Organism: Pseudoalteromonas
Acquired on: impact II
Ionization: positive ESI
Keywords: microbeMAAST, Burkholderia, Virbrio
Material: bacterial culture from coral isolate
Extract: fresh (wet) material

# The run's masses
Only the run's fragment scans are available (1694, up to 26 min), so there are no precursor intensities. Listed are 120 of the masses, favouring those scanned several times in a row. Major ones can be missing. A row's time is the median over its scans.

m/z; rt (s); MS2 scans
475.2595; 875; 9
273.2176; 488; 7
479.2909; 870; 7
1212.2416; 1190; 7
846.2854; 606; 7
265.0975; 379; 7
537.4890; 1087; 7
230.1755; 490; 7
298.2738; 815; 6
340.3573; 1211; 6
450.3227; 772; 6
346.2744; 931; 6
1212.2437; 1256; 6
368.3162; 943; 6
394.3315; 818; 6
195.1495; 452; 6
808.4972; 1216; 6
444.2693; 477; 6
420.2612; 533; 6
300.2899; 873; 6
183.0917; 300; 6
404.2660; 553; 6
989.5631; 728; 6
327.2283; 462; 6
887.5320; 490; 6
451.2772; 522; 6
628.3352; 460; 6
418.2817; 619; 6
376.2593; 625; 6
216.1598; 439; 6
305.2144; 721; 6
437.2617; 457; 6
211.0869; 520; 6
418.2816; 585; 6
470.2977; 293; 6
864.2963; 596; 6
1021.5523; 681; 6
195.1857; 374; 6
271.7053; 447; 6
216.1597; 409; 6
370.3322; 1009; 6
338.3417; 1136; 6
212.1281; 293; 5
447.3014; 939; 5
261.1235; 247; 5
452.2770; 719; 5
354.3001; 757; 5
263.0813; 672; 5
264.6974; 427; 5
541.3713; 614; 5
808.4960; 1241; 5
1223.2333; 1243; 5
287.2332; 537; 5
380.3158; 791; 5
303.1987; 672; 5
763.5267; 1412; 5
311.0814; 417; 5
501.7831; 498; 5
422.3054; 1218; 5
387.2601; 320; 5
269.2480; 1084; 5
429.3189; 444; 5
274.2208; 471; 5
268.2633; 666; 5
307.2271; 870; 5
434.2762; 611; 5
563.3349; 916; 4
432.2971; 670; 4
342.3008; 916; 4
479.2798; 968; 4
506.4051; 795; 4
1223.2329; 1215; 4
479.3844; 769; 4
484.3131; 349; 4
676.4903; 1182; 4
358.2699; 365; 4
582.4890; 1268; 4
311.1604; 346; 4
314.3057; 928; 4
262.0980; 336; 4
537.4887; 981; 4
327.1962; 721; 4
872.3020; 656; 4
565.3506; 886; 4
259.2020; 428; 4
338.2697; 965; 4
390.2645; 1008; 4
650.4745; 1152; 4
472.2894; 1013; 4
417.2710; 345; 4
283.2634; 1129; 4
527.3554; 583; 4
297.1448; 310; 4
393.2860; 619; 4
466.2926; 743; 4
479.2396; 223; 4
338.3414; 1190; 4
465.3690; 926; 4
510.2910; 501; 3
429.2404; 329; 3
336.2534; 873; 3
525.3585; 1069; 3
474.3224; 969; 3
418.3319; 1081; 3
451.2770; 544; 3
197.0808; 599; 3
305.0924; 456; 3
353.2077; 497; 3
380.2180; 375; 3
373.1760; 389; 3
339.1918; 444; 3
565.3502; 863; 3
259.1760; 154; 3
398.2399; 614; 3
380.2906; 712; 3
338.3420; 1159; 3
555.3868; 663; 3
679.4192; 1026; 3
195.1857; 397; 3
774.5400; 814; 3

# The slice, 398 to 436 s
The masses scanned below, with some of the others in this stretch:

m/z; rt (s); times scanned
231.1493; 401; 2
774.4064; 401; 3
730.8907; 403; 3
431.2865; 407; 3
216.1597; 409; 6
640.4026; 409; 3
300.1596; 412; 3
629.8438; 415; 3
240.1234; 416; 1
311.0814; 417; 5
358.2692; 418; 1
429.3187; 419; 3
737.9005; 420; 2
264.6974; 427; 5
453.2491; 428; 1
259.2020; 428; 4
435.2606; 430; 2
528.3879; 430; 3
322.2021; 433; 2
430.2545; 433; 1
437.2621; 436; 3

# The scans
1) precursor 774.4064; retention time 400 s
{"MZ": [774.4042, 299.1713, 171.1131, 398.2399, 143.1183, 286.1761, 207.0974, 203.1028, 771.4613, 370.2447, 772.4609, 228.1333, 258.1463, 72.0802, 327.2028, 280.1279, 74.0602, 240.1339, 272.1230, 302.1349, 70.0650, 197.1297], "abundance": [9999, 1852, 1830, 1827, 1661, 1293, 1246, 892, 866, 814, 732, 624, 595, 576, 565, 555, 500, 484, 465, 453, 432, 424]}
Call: Small ions: 171.1131 C8H15N2O2+, 143.1183 C7H15N2O+, 74.0602 C3H8NO+, 72.0802 C4H10N+, 70.0650 C4H8N+. Formula: undetermined. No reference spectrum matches.

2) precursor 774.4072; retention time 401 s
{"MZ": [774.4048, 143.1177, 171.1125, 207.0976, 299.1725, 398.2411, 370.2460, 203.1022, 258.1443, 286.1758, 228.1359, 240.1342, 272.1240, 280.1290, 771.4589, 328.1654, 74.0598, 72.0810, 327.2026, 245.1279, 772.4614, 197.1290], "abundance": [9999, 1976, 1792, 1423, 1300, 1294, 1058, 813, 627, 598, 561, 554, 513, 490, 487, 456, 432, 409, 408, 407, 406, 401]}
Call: Small ions: 143.1177 C7H15N2O+, 74.0598 C3H8NO+, 72.0810 C4H10N+. Formula: undetermined. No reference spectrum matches.

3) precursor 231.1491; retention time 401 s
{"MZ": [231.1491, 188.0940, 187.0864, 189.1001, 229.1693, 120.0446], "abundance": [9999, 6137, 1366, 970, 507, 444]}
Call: Likely formula C14H18N2O ([M+H]+, ion C14H19N2O+).
Peak formulas, by exact mass:
m/z 231.1491 C14H19N2O+ (precursor)
m/z 188.0940 C11H12N2O+•
m/z 187.0864 C11H11N2O+ (loss of C3H8)
m/z 120.0446 C7H6NO+

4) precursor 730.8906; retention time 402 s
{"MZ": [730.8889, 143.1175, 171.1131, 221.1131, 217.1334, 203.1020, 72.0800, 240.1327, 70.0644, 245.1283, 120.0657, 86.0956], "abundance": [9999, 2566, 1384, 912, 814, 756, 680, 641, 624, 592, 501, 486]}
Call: Small ions: 171.1131 C8H15N2O2+, 120.0657 C4H10NO3+, 70.0644 C4H8N+. Formula: undetermined. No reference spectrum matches.

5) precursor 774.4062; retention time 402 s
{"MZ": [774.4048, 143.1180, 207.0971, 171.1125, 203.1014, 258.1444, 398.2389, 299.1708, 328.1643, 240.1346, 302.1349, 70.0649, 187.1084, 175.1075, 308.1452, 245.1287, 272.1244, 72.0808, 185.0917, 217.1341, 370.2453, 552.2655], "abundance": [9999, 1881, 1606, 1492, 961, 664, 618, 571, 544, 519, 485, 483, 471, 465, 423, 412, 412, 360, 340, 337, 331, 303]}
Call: Small ions: 143.1180 C7H15N2O+, 72.0808 C4H10N+, 70.0649 C4H8N+. Formula: undetermined. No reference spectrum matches.

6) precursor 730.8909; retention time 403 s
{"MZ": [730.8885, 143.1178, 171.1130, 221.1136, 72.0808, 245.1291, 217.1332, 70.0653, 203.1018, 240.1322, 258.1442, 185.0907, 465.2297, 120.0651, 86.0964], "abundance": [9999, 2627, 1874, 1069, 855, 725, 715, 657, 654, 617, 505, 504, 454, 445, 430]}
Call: Small ions: 171.1130 C8H15N2O2+, 143.1178 C7H15N2O+, 120.0651 C4H10NO3+, 86.0964 C5H12N+, 72.0808 C4H10N+, 70.0653 C4H8N+. Formula: undetermined. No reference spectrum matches.

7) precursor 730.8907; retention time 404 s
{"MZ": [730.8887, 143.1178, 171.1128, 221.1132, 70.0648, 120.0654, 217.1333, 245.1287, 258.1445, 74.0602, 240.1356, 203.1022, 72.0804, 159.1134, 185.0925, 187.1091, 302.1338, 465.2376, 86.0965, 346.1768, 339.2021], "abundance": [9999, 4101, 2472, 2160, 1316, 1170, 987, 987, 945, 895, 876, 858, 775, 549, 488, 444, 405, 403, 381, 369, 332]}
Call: Small ions: 171.1128 C8H15N2O2+, 143.1178 C7H15N2O+, 120.0654 C4H10NO3+, 86.0965 C5H12N+, 74.0602 C3H8NO+, 72.0804 C4H10N+, 70.0648 C4H8N+. Formula: undetermined. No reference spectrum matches.

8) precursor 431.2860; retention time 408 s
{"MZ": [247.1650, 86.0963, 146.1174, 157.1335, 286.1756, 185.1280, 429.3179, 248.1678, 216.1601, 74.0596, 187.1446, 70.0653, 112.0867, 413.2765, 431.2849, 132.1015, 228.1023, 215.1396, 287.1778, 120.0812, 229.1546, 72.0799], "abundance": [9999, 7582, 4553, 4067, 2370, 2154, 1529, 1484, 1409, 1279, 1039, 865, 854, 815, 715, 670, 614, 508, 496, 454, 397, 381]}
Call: Likely formula C20H38N4O6 ([M+H]+, ion C20H39N4O6+). Class: Polypeptides.
Peak formulas, by exact mass:
m/z 431.2849 C20H39N4O6+ (precursor)
m/z 413.2765 C20H37N4O5+ (loss of H2O)
m/z 286.1756 C13H24N3O4+
m/z 247.1650 C11H23N2O4+
m/z 228.1023 C14H14NO2+
m/z 216.1601 C11H22NO3+
m/z 215.1396 C10H19N2O3+
m/z 187.1446 C9H19N2O2+
m/z 185.1280 C9H17N2O2+
m/z 157.1335 C8H17N2O+
m/z 146.1174 C7H16NO2+
m/z 132.1015 C6H14NO2+
m/z 120.0812 C8H10N+
m/z 112.0867 C5H10N3+
m/z 86.0963 C5H12N+
m/z 74.0596 C3H8NO+
m/z 70.0653 C4H8N+

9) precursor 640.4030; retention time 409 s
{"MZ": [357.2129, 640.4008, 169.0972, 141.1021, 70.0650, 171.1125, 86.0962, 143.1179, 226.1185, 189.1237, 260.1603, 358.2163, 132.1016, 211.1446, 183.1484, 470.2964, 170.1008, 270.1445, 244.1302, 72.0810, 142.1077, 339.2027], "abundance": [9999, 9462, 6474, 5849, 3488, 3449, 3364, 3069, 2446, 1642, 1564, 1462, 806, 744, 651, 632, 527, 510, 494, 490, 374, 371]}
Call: Likely formula C30H53N7O8 ([M+H]+, ion C30H54N7O8+).
Peak formulas, by exact mass:
m/z 640.4008 C30H54N7O8+ (precursor)
m/z 470.2964 C22H40N5O6+
m/z 357.2129 C16H29N4O5+
m/z 270.1445 C12H20N3O4+
m/z 260.1603 C11H22N3O4+
m/z 226.1185 C10H16N3O3+
m/z 211.1446 C11H19N2O2+
m/z 189.1237 C8H17N2O3+
m/z 183.1484 C10H19N2O+
m/z 171.1125 C8H15N2O2+
m/z 169.0972 C8H13N2O2+
m/z 143.1179 C7H15N2O+
m/z 141.1021 C7H13N2O+
m/z 132.1016 C6H14NO2+
m/z 86.0962 C5H12N+
m/z 72.0810 C4H10N+
m/z 70.0650 C4H8N+

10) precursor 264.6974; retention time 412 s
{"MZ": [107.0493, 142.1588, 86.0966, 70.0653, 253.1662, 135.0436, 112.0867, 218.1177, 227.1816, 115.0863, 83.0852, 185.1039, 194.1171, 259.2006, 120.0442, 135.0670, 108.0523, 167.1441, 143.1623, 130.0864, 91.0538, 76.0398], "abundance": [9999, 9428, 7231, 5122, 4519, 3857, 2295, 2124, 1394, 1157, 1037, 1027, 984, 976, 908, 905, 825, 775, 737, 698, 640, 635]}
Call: Formula: undetermined. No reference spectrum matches.

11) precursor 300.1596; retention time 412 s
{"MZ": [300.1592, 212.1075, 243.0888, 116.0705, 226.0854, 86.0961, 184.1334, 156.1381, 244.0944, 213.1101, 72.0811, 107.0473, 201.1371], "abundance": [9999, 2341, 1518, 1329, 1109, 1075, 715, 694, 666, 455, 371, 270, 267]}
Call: The ion is C18H22NO3+.
Peak formulas, by exact mass:
m/z 300.1592 C18H22NO3+ (precursor)
m/z 243.0888 C14H13NO3+•
m/z 226.0854 C14H12NO2+ (loss of C4H10O)
m/z 212.1075 C14H14NO+ (loss of C4H8O2)
m/z 184.1334 C10H18NO2+
m/z 116.0705 C5H10NO2+
m/z 86.0961 C5H12N+
m/z 72.0811 C4H10N+

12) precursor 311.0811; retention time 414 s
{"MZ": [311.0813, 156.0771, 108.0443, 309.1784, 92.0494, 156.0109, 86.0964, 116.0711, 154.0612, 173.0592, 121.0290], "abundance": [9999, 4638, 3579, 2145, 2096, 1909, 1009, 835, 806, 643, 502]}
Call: Likely Sulfadimethoxine, COc1cc(NS(=O)(=O)c2ccc(N)cc2)nc(OC)n1 (C12H14N4O4S, [M+H]+). Class: Benzene and substituted derivatives. A better scan would help confirm this.
Peak formulas, by exact mass:
m/z 311.0813 C12H15N4O4S+ (precursor)
m/z 156.0771 C6H10N3O2+ from *Nc1cc(OC)nc(OC)n1
m/z 156.0109 C6H6NO2S+ from *S(=O)(=O)c1ccc(N)cc1
m/z 154.0612 C6H8N3O2+ from *Nc1cc(OC)nc(OC)n1
m/z 121.0290 C7H5O2+
m/z 116.0711 C5H10NO2+
m/z 108.0443 C6H6NO+
m/z 92.0494 C6H6N+ from *c1ccc(N)cc1
Candidates for C12H14N4O4S [M+H]+, with the chance of each:
Sulfadimethoxine, COc1cc(NS(=O)(=O)c2ccc(N)cc2)nc(OC)n1, p=0.74
Sulfadoxine, COc1ncnc(NS(=O)(=O)c2ccc(N)cc2)c1OC, p=0.11
sulphamoprine, COc1cc(OC)nc(NS(=O)(=O)c2ccc(N)cc2)n1, p=0.05
not listed, p=0.10

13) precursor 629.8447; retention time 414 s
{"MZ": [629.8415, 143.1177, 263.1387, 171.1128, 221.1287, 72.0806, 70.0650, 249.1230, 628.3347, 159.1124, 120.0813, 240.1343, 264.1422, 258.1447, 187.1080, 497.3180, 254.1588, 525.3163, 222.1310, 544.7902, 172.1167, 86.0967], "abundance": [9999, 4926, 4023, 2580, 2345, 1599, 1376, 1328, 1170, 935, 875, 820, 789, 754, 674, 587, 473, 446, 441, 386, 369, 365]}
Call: Small ions: 171.1128 C8H15N2O2+, 143.1177 C7H15N2O+, 120.0813 C8H10N+, 86.0967 C5H12N+, 72.0806 C4H10N+, 70.0650 C4H8N+. Formula: undetermined. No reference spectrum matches.

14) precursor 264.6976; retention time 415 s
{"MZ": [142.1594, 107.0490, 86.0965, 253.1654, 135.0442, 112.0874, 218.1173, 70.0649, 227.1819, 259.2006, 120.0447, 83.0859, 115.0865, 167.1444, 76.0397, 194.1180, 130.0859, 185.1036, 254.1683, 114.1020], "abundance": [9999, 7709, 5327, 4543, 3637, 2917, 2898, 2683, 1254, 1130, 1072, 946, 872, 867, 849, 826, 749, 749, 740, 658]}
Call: Formula: undetermined. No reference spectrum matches.

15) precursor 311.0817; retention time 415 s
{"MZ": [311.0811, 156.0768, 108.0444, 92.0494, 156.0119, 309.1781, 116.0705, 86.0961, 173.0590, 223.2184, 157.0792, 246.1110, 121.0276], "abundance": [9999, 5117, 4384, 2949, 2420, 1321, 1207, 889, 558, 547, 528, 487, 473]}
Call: Likely Sulfadimethoxine, COc1cc(NS(=O)(=O)c2ccc(N)cc2)nc(OC)n1 (C12H14N4O4S, [M+H]+). Class: Benzene and substituted derivatives.
Peak formulas, by exact mass:
m/z 311.0811 C12H15N4O4S+ (precursor)
m/z 156.0768 C6H10N3O2+ from *Nc1cc(OC)nc(OC)n1
m/z 156.0119 C6H6NO2S+ from *S(=O)(=O)c1ccc(N)cc1
m/z 121.0276 C7H5O2+
m/z 116.0705 C5H10NO2+
m/z 108.0444 C6H6NO+
m/z 92.0494 C6H6N+ from *c1ccc(N)cc1
Candidates for C12H14N4O4S [M+H]+, with the chance of each:
Sulfadimethoxine, COc1cc(NS(=O)(=O)c2ccc(N)cc2)nc(OC)n1, p=0.75
sulphamoprine, COc1cc(OC)nc(NS(=O)(=O)c2ccc(N)cc2)n1, p=0.09
Sulfadoxine, COc1ncnc(NS(=O)(=O)c2ccc(N)cc2)c1OC, p=0.05
not listed, p=0.11

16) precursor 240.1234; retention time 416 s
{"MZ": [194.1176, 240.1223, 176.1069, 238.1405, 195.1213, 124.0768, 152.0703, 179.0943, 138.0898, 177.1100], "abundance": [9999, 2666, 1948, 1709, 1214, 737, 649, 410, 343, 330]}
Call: Likely formula C12H17NO4 ([M+H]+, ion C12H18NO4+). Class: Carboxylic acids and derivatives.
Peak formulas, by exact mass:
m/z 240.1223 C12H18NO4+ (precursor)
m/z 194.1176 C11H16NO2+ (loss of CH2O2)
m/z 176.1069 C11H14NO+ (loss of CH2O2 + H2O)
m/z 152.0703 C8H10NO2+ (loss of C4H8O2)

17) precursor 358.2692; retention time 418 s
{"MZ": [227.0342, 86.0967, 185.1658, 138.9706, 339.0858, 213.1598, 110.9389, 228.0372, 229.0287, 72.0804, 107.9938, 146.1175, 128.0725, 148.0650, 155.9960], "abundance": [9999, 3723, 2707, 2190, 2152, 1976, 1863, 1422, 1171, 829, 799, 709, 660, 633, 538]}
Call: Likely formula C18H35N3O4 ([M+H]+, ion C18H36N3O4+). Some main peaks are unassigned, so the spectrum may be mixed.

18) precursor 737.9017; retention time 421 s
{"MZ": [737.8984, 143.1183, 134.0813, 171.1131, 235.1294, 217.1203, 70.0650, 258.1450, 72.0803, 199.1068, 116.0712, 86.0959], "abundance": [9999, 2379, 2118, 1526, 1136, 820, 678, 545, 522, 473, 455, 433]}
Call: Small ions: 171.1131 C8H15N2O2+, 143.1183 C7H15N2O+, 134.0813 C5H12NO3+, 116.0712 C5H10NO2+, 86.0959 C5H12N+, 72.0803 C4H10N+, 70.0650 C4H8N+. Formula: undetermined. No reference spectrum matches.

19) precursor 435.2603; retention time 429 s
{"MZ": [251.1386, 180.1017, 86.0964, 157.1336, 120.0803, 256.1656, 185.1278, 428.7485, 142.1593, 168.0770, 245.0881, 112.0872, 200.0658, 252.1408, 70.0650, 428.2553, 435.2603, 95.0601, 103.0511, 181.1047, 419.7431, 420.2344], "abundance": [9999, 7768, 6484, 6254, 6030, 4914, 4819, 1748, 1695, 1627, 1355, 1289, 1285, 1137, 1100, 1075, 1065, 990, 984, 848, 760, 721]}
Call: Likely formula C22H34N4O5 ([M+H]+, ion C22H35N4O5+). Class: Polypeptides.
Peak formulas, by exact mass:
m/z 435.2603 C22H35N4O5+ (precursor)
m/z 256.1656 C12H22N3O3+
m/z 251.1386 C13H19N2O3+
m/z 245.0881 C8H13N4O5+
m/z 200.0658 C7H10N3O4+
m/z 185.1278 C9H17N2O2+
m/z 180.1017 C10H14NO2+
m/z 168.0770 C7H10N3O2+
m/z 157.1336 C8H17N2O+
m/z 142.1593 C9H20N+
m/z 120.0803 C8H10N+
m/z 112.0872 C5H10N3+
m/z 103.0511 C3H7N2O2+
m/z 95.0601 C5H7N2+
m/z 86.0964 C5H12N+
m/z 70.0650 C4H8N+
Candidates for C22H34N4O5 [M+H]+, with the chance of each:
COC(=O)C(Cc1ccccc1)NC(=O)C(C)NC(=O)C(CC(C)C)NC(=O)C(C)N (in silico), p=0.13
not listed, p=0.87

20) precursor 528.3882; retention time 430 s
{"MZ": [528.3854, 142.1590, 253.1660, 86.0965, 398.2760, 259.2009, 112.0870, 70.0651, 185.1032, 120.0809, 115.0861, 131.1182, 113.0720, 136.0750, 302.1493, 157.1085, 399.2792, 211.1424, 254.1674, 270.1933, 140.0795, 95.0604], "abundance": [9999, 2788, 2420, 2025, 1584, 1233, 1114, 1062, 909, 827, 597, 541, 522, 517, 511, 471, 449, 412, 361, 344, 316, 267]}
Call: Small ions: 157.1085 C6H13N4O+, 142.1590 C9H20N+, 131.1182 C6H15N2O+, 120.0809 C8H10N+, 115.0861 C5H11N2O+, 112.0870 C5H10N3+, 95.0604 C5H7N2+, 86.0965 C5H12N+, 70.0651 C4H8N+. Formula: undetermined. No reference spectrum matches.

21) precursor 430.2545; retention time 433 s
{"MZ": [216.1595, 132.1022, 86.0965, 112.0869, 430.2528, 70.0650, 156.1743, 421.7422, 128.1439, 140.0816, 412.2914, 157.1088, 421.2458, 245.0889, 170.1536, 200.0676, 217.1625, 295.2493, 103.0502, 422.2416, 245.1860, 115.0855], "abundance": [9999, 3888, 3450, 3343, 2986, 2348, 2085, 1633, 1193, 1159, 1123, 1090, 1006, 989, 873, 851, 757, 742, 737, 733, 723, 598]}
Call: Small ions: 156.1743 C10H22N+, 140.0816 C6H10N3O+, 132.1022 C6H14NO2+, 128.1439 C8H18N+, 112.0869 C5H10N3+, 103.0502 C3H7N2O2+, 86.0965 C5H12N+, 70.0650 C4H8N+. Formula candidates: C20H36N3O7+ 0.18. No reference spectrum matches.

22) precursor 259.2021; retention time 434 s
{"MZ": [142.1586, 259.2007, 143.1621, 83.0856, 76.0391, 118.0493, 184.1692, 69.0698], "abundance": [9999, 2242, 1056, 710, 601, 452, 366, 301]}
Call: The ion is C13H27N2O3+. Class: Carboxylic acids and derivatives.
Peak formulas, by exact mass:
m/z 259.2007 C13H27N2O3+ (precursor)
m/z 142.1586 C9H20N+
m/z 118.0493 C4H8NO3+
m/z 83.0856 C6H11+
m/z 76.0391 C2H6NO2+

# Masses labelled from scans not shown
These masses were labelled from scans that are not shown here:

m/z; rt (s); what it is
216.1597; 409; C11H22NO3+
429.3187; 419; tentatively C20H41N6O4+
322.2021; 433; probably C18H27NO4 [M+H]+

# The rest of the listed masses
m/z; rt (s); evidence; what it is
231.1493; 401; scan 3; probably C14H18N2O [M+H]+
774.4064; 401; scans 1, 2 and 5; unknown
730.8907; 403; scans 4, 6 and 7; unknown
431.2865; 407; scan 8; probably C20H38N4O6 [M+H]+
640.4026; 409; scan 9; probably C30H53N7O8 [M+H]+
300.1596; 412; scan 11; C18H22NO3+
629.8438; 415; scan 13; unknown
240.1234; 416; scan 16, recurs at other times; probably C12H17NO4 [M+H]+ (perhaps background, or a peak's tail)
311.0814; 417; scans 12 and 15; likely Sulfadimethoxine, C12H14N4O4S [M+H]+, often an added standard
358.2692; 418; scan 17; probably C18H35N3O4 [M+H]+ (the spectrum may be mixed)
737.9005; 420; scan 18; unknown
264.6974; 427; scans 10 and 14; unknown
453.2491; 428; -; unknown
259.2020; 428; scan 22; C13H27N2O3+
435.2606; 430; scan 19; probably C22H34N4O5 [M+H]+
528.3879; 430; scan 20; unknown
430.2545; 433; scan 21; unknown
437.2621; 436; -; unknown